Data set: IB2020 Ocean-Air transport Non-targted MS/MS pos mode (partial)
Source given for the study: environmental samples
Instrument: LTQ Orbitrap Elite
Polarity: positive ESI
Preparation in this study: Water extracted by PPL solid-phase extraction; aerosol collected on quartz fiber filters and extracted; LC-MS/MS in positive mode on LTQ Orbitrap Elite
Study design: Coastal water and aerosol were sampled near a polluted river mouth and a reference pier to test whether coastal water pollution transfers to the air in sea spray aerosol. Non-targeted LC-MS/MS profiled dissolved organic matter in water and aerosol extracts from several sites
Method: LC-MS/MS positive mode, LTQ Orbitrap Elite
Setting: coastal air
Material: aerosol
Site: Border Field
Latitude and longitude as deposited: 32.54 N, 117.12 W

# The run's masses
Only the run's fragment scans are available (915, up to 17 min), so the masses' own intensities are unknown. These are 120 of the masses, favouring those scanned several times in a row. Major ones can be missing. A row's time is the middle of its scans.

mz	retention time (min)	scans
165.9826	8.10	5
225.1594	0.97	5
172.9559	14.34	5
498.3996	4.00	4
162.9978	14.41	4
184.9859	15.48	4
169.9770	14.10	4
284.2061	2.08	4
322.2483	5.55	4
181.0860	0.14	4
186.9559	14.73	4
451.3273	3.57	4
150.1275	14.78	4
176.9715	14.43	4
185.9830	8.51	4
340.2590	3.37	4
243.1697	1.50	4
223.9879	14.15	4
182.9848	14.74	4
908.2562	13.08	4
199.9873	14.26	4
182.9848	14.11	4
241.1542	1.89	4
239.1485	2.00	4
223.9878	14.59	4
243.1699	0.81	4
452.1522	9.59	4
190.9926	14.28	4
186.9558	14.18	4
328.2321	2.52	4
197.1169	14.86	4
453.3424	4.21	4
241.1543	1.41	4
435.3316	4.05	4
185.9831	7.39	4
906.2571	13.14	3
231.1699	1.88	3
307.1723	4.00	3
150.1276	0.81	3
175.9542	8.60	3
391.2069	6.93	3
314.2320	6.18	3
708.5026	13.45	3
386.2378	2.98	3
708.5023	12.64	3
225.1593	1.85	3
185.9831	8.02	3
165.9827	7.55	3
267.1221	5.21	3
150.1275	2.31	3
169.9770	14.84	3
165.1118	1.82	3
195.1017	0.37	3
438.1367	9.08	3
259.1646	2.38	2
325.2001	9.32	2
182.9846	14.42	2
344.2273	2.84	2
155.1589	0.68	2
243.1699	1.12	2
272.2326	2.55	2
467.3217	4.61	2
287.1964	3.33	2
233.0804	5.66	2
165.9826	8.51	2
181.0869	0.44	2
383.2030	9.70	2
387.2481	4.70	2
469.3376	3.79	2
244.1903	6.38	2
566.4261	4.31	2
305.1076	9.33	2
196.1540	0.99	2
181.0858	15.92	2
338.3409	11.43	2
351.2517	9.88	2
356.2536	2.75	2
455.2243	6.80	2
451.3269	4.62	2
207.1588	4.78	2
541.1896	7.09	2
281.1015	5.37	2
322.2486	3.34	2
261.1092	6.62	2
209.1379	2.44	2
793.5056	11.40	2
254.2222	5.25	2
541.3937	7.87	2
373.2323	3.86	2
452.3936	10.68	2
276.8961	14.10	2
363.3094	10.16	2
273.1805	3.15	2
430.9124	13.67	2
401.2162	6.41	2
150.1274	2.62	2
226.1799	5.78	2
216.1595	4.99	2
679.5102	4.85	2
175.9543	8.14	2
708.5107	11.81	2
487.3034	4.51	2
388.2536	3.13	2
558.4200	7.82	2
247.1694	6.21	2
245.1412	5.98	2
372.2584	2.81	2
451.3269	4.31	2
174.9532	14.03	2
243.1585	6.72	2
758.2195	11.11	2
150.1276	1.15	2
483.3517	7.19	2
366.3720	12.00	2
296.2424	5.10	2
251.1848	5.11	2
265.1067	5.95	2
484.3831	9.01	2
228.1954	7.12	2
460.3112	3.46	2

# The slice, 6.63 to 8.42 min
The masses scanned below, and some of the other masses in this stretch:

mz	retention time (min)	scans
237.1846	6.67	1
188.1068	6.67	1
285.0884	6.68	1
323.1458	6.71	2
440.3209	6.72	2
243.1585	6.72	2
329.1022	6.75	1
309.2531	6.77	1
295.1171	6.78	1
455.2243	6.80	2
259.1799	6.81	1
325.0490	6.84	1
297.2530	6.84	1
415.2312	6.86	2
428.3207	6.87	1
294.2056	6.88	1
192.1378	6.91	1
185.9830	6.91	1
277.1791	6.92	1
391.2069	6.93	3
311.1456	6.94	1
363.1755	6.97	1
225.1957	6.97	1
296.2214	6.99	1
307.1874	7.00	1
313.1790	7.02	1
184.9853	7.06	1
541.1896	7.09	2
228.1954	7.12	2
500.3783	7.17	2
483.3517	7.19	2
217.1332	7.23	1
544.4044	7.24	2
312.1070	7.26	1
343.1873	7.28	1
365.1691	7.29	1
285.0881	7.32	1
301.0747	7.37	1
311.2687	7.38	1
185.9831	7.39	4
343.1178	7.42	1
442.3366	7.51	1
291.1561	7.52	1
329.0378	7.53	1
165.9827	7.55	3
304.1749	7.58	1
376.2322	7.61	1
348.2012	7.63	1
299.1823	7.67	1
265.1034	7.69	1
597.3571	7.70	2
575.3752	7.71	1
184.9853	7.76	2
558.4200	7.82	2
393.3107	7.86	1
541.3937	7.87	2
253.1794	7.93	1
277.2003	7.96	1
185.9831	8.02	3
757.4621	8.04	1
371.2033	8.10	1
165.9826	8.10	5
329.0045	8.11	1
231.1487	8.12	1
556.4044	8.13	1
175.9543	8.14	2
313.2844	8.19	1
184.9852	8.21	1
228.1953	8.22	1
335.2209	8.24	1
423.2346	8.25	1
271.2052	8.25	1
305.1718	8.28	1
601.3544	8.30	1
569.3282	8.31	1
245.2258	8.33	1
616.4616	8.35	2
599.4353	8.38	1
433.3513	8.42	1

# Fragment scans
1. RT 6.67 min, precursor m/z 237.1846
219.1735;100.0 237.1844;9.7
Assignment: [M+H]+ of C15H24O2; best candidate, uncertain: CC1=CC2C(CC1=O)C(C)CC(O)C2C(C)C. Estimated probability 0.54.
Peak assignments:
  m/z 219.1735 C15H23O+
  m/z 237.1844 C15H25O2+ precursor
Possible structures for C15H24O2 [M+H]+ (probability):
  0.54 CC1=CC2C(CC1=O)C(C)CC(O)C2C(C)C
  0.03 CC1CCCC2=CC(=O)C(C(C)(C)O)CC21C
  0.03 10alpha-hydroxyamorph-4-en-3-one, CC1=CC2C(C(C)C)CCC(C)(O)C2CC1=O
  0.40 something else

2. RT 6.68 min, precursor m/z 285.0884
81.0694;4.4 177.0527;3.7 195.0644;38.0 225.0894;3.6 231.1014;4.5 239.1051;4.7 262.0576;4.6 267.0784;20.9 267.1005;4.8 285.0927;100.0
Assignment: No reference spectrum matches. Formula candidates: C13H18O5P+ 0.73; C14H18ClO4+ 0.22. Top candidate: [M+H]+ of C13H17O5P. Under C13H18O5P+: fragments: 267.0784 C13H16O4P+, 81.0694 C6H9+. Losses from the precursor: H2O to 267.0784.

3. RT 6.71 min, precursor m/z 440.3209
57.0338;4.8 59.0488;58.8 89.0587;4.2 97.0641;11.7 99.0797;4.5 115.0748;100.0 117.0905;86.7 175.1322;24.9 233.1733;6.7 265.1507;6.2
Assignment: Likely formula C21H42O8 ([M+NH4]+, ion C21H46NO8+). Estimated probability 0.98.
Peak assignments:
  m/z 57.0338 C3H5O+
  m/z 59.0488 C3H7O+
  m/z 89.0587 C4H9O2+
  m/z 97.0641 C6H9O+
  m/z 99.0797 C6H11O+
  m/z 115.0748 C6H11O2+
  m/z 117.0905 C6H13O2+
  m/z 175.1322 C9H19O3+
  m/z 233.1733 C12H25O4+
Possible structures for C21H42O8 [M+NH4]+ (probability):
  0.10 CC(O)COC(C)COC(C)COC(C)COC(C)COC(C)COCC1CO1 (in silico)
  0.03 CC(=O)COC(C)COC(C)COC(C)COC(C)COC(C)COC(C)CO (in silico)
  0.87 something else

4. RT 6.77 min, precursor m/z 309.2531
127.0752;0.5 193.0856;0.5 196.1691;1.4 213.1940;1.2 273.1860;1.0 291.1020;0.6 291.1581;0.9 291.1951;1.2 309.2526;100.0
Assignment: Ion formula probably C18H33N2O2+.

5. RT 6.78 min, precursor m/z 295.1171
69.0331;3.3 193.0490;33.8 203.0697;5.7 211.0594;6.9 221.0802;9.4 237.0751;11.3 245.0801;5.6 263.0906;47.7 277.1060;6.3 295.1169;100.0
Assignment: Likely formula C15H18O6 ([M+H]+, ion C15H19O6+). Estimated probability 0.86.
Peak assignments:
  m/z 69.0331 C4H5O+
  m/z 193.0490 C10H9O4+
  m/z 203.0697 C12H11O3+
  m/z 211.0594 C10H11O5+
  m/z 221.0802 C12H13O4+
  m/z 237.0751 C12H13O5+
  m/z 245.0801 C14H13O4+
  m/z 263.0906 C14H15O5+
  m/z 277.1060 C15H17O5+
  m/z 295.1169 C15H19O6+ precursor
Possible structures for C15H18O6 [M+H]+ (probability):
  0.18 Erinaceolactone G, COC(=O)CC(C)Cc1c(OC)cc2c(c1O)COC2=O
  0.03 COc1cc(O)c2c(c1)C1OC(C)(OC)CC1(O)CC2=O
  0.79 something else

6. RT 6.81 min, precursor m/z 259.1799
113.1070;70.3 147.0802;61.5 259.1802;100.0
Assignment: Likely formula C16H22N2O ([M+H]+, ion C16H23N2O+). Estimated probability 0.87.
Peak assignments:
  m/z 113.1070 C6H13N2+
  m/z 147.0802 C10H11O+
  m/z 259.1802 C16H23N2O+ precursor
Possible structures for C16H22N2O [M+H]+ (probability):
  0.12 N#CCCCCCNC(=O)CCCc1ccccc1 (in silico)
  0.88 something else

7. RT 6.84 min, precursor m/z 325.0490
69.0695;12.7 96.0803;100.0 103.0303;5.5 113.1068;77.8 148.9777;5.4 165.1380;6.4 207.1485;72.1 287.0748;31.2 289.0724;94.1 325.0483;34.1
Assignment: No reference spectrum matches. Formula candidates: C15H15Cl2N2O2+ 0.37. Losses from the precursor: HCl to 289.0724. Small ions: 113.1068 C6H13N2+, 96.0803 C6H10N+, 69.0695 C5H9+.

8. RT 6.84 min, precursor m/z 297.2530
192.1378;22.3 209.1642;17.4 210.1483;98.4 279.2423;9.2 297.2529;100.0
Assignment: Ion formula probably C17H33N2O2+. Estimated probability 0.69.
Peak assignments:
  m/z 209.1642 C12H21N2O+
  m/z 210.1483 C12H20NO2+
  m/z 279.2423 C17H31N2O+
  m/z 297.2529 C17H33N2O2+ precursor

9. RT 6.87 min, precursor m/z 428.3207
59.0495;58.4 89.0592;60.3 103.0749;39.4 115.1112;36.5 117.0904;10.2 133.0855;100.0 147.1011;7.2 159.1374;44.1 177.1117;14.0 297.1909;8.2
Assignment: Likely formula C20H42O8 ([M+NH4]+, ion C20H46NO8+). Estimated probability 0.95.
Peak assignments:
  m/z 59.0495 C3H7O+
  m/z 89.0592 C4H9O2+
  m/z 103.0749 C5H11O2+
  m/z 115.1112 C7H15O+
  m/z 117.0904 C6H13O2+
  m/z 133.0855 C6H13O3+
  m/z 147.1011 C7H15O3+
  m/z 159.1374 C9H19O2+
  m/z 177.1117 C8H17O4+
  m/z 297.1909 C13H29O7+

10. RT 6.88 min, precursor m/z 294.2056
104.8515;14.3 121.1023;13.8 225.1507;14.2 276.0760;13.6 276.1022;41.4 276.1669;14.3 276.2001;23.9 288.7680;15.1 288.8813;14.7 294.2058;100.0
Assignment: Ion formula probably C17H28NO3+.

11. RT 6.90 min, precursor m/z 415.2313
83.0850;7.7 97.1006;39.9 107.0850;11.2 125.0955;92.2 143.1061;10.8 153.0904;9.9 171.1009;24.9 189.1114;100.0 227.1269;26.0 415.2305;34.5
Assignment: Ion formula C21H35O8+; adduct and structure open. Estimated probability 0.96.
Peak assignments:
  m/z 83.0850 C6H11+
  m/z 97.1006 C7H13+
  m/z 107.0850 C8H11+
  m/z 125.0955 C8H13O+
  m/z 143.1061 C8H15O2+
  m/z 153.0904 C9H13O2+
  m/z 171.1009 C9H15O3+
  m/z 189.1114 C9H17O4+
  m/z 227.1269 C12H19O4+
  m/z 415.2305 C21H35O8+ precursor

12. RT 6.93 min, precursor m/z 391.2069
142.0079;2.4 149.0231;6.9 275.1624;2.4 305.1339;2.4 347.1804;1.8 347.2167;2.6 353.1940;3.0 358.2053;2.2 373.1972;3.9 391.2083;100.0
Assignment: Ion formula probably C20H32NaO6+. A better scan would help confirm this. Estimated probability 0.84.
Peak assignments:
  m/z 149.0231 C8H5O3+
  m/z 275.1624 C17H23O3+
  m/z 305.1339 C15H22NaO5+
  m/z 347.1804 C18H28NaO5+
  m/z 347.2167 C19H32NaO4+
  m/z 353.1940 C19H29O6+
  m/z 373.1972 C20H30NaO5+
  m/z 391.2083 C20H32NaO6+ precursor

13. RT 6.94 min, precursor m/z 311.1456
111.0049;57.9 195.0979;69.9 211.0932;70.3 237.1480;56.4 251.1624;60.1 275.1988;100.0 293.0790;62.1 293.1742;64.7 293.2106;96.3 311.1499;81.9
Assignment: Ion formula probably C14H24NaO6+.

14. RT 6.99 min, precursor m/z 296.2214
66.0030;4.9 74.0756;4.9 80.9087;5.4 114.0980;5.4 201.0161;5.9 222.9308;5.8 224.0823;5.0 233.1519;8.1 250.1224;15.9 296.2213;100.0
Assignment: Ion formula probably C17H30NO3+.

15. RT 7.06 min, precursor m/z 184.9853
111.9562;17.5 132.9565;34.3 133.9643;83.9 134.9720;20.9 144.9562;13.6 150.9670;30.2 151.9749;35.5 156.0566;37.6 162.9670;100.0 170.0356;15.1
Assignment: Reads as inorganic or metal-containing ion. Estimated probability 0.80.

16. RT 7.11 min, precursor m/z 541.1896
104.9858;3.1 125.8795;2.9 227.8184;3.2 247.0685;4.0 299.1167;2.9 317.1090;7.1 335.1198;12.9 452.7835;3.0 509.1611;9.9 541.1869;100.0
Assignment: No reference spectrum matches. No confident formula. Losses from the precursor: CH4O to 509.1611.

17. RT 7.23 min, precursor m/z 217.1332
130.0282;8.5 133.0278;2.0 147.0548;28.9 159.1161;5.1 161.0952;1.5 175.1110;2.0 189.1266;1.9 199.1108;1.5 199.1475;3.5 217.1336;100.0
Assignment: Likely formula C13H16N2O ([M+H]+, ion C13H17N2O+). Estimated probability 0.87.
Peak assignments:
  m/z 147.0548 C8H7N2O+
  m/z 159.1161 C12H15+
  m/z 161.0952 C11H13O+
  m/z 175.1110 C12H15O+
  m/z 217.1336 C13H17N2O+ precursor

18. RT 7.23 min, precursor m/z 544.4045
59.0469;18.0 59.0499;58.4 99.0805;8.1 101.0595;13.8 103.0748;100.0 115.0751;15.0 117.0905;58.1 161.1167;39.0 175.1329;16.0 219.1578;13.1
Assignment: Likely formula C26H54O10 ([M+NH4]+, ion C26H58NO10+). Estimated probability 0.98.
Peak assignments:
  m/z 59.0499 C3H7O+
  m/z 99.0805 C6H11O+
  m/z 101.0595 C5H9O2+
  m/z 103.0748 C5H11O2+
  m/z 115.0751 C6H11O2+
  m/z 117.0905 C6H13O2+
  m/z 161.1167 C8H17O3+
  m/z 175.1329 C9H19O3+
  m/z 219.1578 C11H23O4+

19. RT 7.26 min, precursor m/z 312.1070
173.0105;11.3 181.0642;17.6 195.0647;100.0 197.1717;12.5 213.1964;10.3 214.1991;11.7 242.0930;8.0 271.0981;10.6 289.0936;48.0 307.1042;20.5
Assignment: Ion formula probably C14H18NO7+.

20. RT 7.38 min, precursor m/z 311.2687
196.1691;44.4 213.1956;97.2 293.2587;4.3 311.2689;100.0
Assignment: Ion formula C18H35N2O2+; adduct and structure open. Estimated probability 0.99.
Peak assignments:
  m/z 196.1691 C12H22NO+
  m/z 213.1956 C12H25N2O+
  m/z 293.2587 C18H33N2O+
  m/z 311.2689 C18H35N2O2+ precursor

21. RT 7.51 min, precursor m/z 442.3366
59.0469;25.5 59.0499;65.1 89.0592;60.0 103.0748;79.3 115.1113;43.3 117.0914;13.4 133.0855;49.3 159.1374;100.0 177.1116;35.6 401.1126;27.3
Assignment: Likely formula C21H44O8 ([M+NH4]+, ion C21H48NO8+). A better scan would help confirm this. Estimated probability 0.88.
Peak assignments:
  m/z 59.0499 C3H7O+
  m/z 89.0592 C4H9O2+
  m/z 103.0748 C5H11O2+
  m/z 115.1113 C7H15O+
  m/z 117.0914 C6H13O2+
  m/z 133.0855 C6H13O3+
  m/z 159.1374 C9H19O2+
  m/z 177.1116 C8H17O4+

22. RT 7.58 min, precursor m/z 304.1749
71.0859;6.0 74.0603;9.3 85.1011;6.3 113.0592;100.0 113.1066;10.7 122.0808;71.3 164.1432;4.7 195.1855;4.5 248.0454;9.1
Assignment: Ion formula C14H26NO6+; adduct and structure open. Estimated probability 1.00.
Peak assignments:
  m/z 71.0859 C5H11+
  m/z 85.1011 C6H13+
  m/z 113.0592 C6H9O2+
  m/z 164.1432 C11H18N+

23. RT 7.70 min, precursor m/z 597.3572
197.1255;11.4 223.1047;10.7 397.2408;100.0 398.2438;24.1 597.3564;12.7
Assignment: Ion formula probably C26H50N6NaO8+. Estimated probability 0.58.
Peak assignments:
  m/z 197.1255 C8H18N2NaO2+
  m/z 223.1047 C9H16N2NaO3+
  m/z 597.3564 C26H50N6NaO8+ precursor
Possible structures for C26H50N6O8 [M+Na]+ (probability):
  0.06 COC(=O)NCCCCCCNC(=O)N(CCCCCCNC(=O)OC)C(=O)NCCCCCCNC(=O)OC (in silico)
  0.05 CC(=O)N(O)CCCCCNC(=O)CCC(=O)N(O)CCCCCCNC(=O)CCC(=O)N(O)CCCCCN
  0.89 something else

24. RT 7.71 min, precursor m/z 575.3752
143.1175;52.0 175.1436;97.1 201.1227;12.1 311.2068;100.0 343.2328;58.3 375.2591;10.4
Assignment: Likely formula C26H50N6O8 ([M+H]+, ion C26H51N6O8+). Estimated probability 0.78.
Peak assignments:
  m/z 143.1175 C7H15N2O+
  m/z 175.1436 C8H19N2O2+
  m/z 201.1227 C9H17N2O3+
  m/z 343.2328 C16H31N4O4+
  m/z 375.2591 C17H35N4O5+
Possible structures for C26H50N6O8 [M+H]+ (probability):
  0.12 COC(=O)NCCCCCCNC(=O)N(CCCCCCNC(=O)OC)C(=O)NCCCCCCNC(=O)OC (in silico)
  0.88 something else

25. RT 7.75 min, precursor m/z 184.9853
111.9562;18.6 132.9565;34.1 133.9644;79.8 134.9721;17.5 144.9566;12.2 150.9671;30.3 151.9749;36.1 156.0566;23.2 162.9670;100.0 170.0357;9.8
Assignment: Reads as inorganic or metal-containing ion. Estimated probability 0.80.

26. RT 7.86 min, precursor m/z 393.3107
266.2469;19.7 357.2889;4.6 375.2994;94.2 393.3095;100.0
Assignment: Ion formula C23H41N2O3+; adduct and structure open. Estimated probability 0.99.
Peak assignments:
  m/z 266.2469 C17H32NO+
  m/z 357.2889 C23H37N2O+
  m/z 375.2994 C23H39N2O2+
  m/z 393.3095 C23H41N2O3+ precursor

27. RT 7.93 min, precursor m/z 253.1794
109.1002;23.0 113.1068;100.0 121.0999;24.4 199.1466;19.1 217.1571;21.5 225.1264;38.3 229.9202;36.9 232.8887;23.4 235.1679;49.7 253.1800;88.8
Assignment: Ion formula C15H25O3+; adduct and structure open.

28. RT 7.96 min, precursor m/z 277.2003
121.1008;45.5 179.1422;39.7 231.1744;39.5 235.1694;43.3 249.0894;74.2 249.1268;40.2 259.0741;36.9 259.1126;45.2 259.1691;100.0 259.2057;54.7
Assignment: Ion formula probably C14H29O5+. This spectrum alone may not be enough to confirm it.

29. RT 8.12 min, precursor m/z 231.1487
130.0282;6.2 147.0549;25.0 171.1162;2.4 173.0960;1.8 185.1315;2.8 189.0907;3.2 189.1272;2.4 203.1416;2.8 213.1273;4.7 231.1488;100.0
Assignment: [M+H]+ of C14H18N2O; best candidate, uncertain: 4-cyano-N-hexylbenzamide, CCCCCCNC(=O)c1ccc(C#N)cc1. Estimated probability 0.51.
Peak assignments:
  m/z 147.0549 C8H7N2O+
  m/z 171.1162 C13H15+
  m/z 173.0960 C12H13O+
  m/z 189.1272 C13H17O+
  m/z 231.1488 C14H19N2O+ precursor
Possible structures for C14H18N2O [M+H]+ (probability):
  0.51 4-cyano-N-hexylbenzamide, CCCCCCNC(=O)c1ccc(C#N)cc1
  0.49 something else

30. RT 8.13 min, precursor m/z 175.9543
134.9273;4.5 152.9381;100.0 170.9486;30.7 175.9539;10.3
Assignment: Reads as inorganic or metal-containing ion. Estimated probability 0.80.

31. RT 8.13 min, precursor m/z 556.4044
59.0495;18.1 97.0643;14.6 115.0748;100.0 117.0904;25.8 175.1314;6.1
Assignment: Likely formula C27H54O10 ([M+NH4]+, ion C27H58NO10+). Estimated probability 0.92.
Peak assignments:
  m/z 59.0495 C3H7O+
  m/z 97.0643 C6H9O+
  m/z 115.0748 C6H11O2+
  m/z 117.0904 C6H13O2+
  m/z 175.1314 C9H19O3+

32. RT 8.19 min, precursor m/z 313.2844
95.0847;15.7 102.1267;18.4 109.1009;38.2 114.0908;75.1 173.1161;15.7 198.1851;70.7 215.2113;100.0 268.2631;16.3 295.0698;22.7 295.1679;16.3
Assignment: Ion formula probably C18H37N2O2+. Estimated probability 0.83.
Peak assignments:
  m/z 95.0847 C7H11+
  m/z 102.1267 C6H16N+
  m/z 109.1009 C8H13+
  m/z 114.0908 C6H12NO+
  m/z 198.1851 C12H24NO+
  m/z 215.2113 C12H27N2O+
  m/z 268.2631 C17H34NO+
Possible structures for C18H36N2O2 [M+H]+ (probability):
  0.07 CC(C)(C)CC(=O)NCCCCCCNC(=O)CC(C)(C)C
  0.05 N-[6-(hexanoylamino)hexyl]hexanamide, CCCCCC(=O)NCCCCCCNC(=O)CCCCC
  0.05 12-(hexanoylamino)dodecanamide, CCCCCC(=O)NCCCCCCCCCCCC(N)=O
  0.03 CCCCCCCCCCCC(=O)NCCCCNC(C)=O (in silico)
  0.80 something else

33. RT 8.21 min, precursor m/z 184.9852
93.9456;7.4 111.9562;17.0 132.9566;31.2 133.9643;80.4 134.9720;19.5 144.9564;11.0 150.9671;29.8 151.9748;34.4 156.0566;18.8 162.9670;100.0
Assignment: Reads as inorganic or metal-containing ion. Estimated probability 0.80.

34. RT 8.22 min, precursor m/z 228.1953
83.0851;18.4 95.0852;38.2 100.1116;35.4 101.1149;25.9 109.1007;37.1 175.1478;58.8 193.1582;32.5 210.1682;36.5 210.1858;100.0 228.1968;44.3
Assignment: Likely formula C13H25NO2 ([M+H]+, ion C13H26NO2+). Estimated probability 0.85.
Peak assignments:
  m/z 83.0851 C6H11+
  m/z 95.0852 C7H11+
  m/z 100.1116 C6H14N+
  m/z 109.1007 C8H13+
  m/z 175.1478 C13H19+
  m/z 193.1582 C13H21O+
  m/z 228.1968 C13H26NO2+ precursor
Possible structures for C13H25NO2 [M+H]+ (probability):
  0.35 13-aminotridec-8-enoic acid, NCCCCC=CCCCCCCC(=O)O
  0.65 something else

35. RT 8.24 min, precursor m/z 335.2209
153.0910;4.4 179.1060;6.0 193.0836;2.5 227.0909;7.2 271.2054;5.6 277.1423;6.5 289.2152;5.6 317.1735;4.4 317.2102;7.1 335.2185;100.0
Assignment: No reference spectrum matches. No confident formula. Losses from the precursor: H2O to 317.2102, CH2O2 to 289.2152, CH2O2 + H2O to 271.2054. Small ions: 153.0910 C9H13O2+.

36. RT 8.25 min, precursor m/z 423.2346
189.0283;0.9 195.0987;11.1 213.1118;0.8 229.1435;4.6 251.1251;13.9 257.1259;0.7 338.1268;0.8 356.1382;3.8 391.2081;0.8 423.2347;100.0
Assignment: Ion formula probably C21H36NaO7+.
Peak assignments:
  m/z 195.0987 C9H16NaO3+
  m/z 213.1118 C11H17O4+
  m/z 229.1435 C12H21O4+
  m/z 251.1251 C12H20NaO4+
  m/z 391.2081 C20H32NaO6+
  m/z 423.2347 C21H36NaO7+ precursor

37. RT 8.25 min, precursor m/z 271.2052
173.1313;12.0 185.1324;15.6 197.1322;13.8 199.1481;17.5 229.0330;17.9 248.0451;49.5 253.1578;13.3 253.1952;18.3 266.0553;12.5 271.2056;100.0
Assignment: Ion formula C19H27O+; adduct and structure open.

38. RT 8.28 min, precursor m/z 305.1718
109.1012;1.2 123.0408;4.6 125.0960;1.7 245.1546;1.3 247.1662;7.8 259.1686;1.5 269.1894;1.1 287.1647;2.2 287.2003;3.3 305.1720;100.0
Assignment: Likely formula C16H26O4 ([M+Na]+, ion C16H26NaO4+). Estimated probability 0.73.
Peak assignments:
  m/z 109.1012 C8H13+
  m/z 123.0408 C5H8NaO2+
  m/z 125.0960 C8H13O+
  m/z 247.1662 C14H24NaO2+
  m/z 305.1720 C16H26NaO4+ precursor

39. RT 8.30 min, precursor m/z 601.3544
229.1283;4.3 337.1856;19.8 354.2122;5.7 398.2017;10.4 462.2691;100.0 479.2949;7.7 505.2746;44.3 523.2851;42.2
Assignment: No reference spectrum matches. No confident formula.

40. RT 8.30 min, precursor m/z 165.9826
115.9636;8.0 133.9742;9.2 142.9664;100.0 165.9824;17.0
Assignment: Reads as inorganic or metal-containing ion. Estimated probability 0.80.

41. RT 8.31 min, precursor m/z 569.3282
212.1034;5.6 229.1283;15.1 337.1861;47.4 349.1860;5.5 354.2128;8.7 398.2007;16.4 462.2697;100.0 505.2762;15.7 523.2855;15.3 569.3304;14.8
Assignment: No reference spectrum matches. No confident formula. Losses from the precursor: C2H6O to 523.2855.

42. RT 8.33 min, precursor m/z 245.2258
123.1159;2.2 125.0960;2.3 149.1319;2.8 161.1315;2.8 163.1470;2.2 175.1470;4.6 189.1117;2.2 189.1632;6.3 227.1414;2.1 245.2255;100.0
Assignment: Ion formula C18H29+; adduct and structure open. Estimated probability 0.99.
Peak assignments:
  m/z 123.1159 C9H15+
  m/z 149.1319 C11H17+
  m/z 161.1315 C12H17+
  m/z 163.1470 C12H19+
  m/z 175.1470 C13H19+
  m/z 189.1632 C14H21+
  m/z 245.2255 C18H29+ precursor

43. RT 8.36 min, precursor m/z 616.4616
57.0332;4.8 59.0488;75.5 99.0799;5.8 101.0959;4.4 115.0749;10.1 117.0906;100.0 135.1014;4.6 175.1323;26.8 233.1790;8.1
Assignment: Likely PPG (10), CC(O)COC(C)COC(C)COC(C)COC(C)COC(C)COC(C)COC(C)COC(C)COC(C)CO (C30H62O11, [M+NH4]+). Estimated probability 0.81. Likely class: Organooxygen compounds.
Peak assignments:
  m/z 57.0332 C3H5O+
  m/z 59.0488 C3H7O+
  m/z 99.0799 C6H11O+
  m/z 101.0959 C6H13O+
  m/z 115.0749 C6H11O2+
  m/z 117.0906 C6H13O2+
  m/z 135.1014 C6H15O3+
  m/z 175.1323 C9H19O3+
Possible structures for C30H62O11 [M+NH4]+ (probability):
  0.81 PPG (10), CC(O)COC(C)COC(C)COC(C)COC(C)COC(C)COC(C)COC(C)COC(C)COC(C)CO
  0.06 CC(O)COC(C)COC(C)COC(C)COC(C)COCC(C)OCC(C)OCC(C)OCC(C)OCC(C)O
  0.13 something else

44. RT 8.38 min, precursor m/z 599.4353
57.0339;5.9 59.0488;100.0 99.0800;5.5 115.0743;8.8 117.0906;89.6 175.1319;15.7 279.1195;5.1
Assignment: Elutes with scan 43, and together they fit one molecule, C30H62O11, as [M+NH4]+ there and [M+H]+ here. Level 2: PPG (10) | C30H62O11 | [M+H]+ | CC(O)COC(C)COC(C)COC(C)COC(C)COC(C)COC(C)COC(C)COC(C)COC(C)CO Isomers are not excluded.
Peak assignments:
  m/z 57.0339 C3H5O+
  m/z 59.0488 C3H7O+
  m/z 99.0800 C6H11O+
  m/z 115.0743 C6H11O2+
  m/z 117.0906 C6H13O2+
  m/z 175.1319 C9H19O3+

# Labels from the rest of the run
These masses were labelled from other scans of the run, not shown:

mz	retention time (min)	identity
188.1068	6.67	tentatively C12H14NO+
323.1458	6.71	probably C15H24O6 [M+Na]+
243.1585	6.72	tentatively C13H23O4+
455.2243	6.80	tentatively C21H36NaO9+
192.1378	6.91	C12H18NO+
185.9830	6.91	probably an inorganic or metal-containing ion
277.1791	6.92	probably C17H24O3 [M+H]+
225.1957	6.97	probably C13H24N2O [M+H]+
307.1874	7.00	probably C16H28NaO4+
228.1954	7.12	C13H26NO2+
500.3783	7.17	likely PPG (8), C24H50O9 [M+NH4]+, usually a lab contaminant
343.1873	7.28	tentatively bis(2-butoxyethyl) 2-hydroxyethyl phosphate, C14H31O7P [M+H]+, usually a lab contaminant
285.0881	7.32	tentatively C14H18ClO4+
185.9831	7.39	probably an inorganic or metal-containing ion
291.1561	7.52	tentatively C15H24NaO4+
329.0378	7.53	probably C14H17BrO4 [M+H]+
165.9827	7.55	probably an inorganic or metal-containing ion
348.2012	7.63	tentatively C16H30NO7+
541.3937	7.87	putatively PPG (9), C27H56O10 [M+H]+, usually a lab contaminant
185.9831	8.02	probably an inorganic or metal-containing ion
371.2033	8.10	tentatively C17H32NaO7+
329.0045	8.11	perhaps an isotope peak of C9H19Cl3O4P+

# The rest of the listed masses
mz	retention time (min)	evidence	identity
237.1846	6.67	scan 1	tentatively CC1=CC2C(CC1=O)C(C)CC(O)C2C(C)C, C15H24O2 [M+H]+
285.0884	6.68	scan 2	unknown
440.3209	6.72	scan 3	probably C21H42O8 [M+NH4]+
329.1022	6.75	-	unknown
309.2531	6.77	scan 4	tentatively C18H33N2O2+
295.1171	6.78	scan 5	probably C15H18O6 [M+H]+
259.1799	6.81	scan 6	probably C16H22N2O [M+H]+
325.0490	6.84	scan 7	unknown
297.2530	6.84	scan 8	tentatively C17H33N2O2+
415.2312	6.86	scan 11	C21H35O8+
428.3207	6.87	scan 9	probably C20H42O8 [M+NH4]+
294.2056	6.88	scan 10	tentatively C17H28NO3+
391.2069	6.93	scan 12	tentatively C20H32NaO6+
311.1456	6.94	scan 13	tentatively C14H24NaO6+
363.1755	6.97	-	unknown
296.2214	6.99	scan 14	tentatively C17H30NO3+
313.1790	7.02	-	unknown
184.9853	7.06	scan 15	probably an inorganic or metal-containing ion
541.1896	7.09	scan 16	unknown
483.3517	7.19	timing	probably [M+H]+ of the molecule that gives 500.3783 (likely PPG (8)), usually a lab contaminant
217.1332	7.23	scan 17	probably C13H16N2O [M+H]+
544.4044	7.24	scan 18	probably C26H54O10 [M+NH4]+
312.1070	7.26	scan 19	tentatively C14H18NO7+
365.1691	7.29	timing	probably [M+Na]+ of the molecule that gives 343.1873 (tentatively bis(2-butoxyethyl) 2-hydroxyethyl phosphate), usually a lab contaminant
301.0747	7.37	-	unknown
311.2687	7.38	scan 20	C18H35N2O2+
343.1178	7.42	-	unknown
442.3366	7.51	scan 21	probably C21H44O8 [M+NH4]+
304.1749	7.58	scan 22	C14H26NO6+
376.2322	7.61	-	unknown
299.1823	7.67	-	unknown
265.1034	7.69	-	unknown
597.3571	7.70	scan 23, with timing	probably [M+Na]+ of the molecule that gives 575.3752 (C26H50N6O8)
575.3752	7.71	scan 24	probably C26H50N6O8 [M+H]+
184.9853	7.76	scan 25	probably an inorganic or metal-containing ion
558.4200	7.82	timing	probably [M+NH4]+ of the molecule that gives 541.3937 (putatively PPG (9)), usually a lab contaminant
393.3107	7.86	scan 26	C23H41N2O3+
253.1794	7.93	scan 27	probably C15H25O3+
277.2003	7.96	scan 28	tentatively C14H29O5+
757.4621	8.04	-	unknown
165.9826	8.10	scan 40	probably an inorganic or metal-containing ion
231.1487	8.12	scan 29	tentatively 4-cyano-N-hexylbenzamide, C14H18N2O [M+H]+
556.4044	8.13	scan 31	probably C27H54O10 [M+NH4]+
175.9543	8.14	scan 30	probably an inorganic or metal-containing ion
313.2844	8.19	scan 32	tentatively C18H37N2O2+
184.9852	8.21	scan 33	probably an inorganic or metal-containing ion
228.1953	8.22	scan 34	probably C13H25NO2 [M+H]+
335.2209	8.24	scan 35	unknown
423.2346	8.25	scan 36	tentatively C21H36NaO7+
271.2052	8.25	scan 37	probably C19H27O+
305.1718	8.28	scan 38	probably C16H26O4 [M+Na]+
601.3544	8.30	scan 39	unknown
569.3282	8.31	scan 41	unknown
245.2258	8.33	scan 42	C18H29+
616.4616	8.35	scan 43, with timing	probably [M+NH4]+ of the molecule that gives 599.4353 (putatively PPG (10)), usually a lab contaminant
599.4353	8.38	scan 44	putatively PPG (10), C30H62O11 [M+H]+, usually a lab contaminant
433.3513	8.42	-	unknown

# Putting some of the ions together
- At 7.17 min, 2 masses probably come from one molecule, likely PPG (8) (C24H50O9), usually a lab contaminant: 500.3783 [M+NH4]+ and 483.3517 [M+H]+.
- At 7.28 min, 2 masses probably come from one molecule, tentatively bis(2-butoxyethyl) 2-hydroxyethyl phosphate (C14H31O7P), usually a lab contaminant: 343.1873 [M+H]+ and 365.1691 [M+Na]+.
- At 7.71 min, 2 masses probably come from one molecule, C26H50N6O8: 575.3752 [M+H]+ and 597.3571 [M+Na]+.
- At 7.87 min, 2 masses probably come from one molecule, putatively PPG (9) (C27H56O10), usually a lab contaminant: 541.3937 [M+H]+ and 558.4200 [M+NH4]+.
- At 8.38 min, 2 masses probably come from one molecule, putatively PPG (10) (C30H62O11), usually a lab contaminant: 599.4353 [M+H]+ and 616.4616 [M+NH4]+.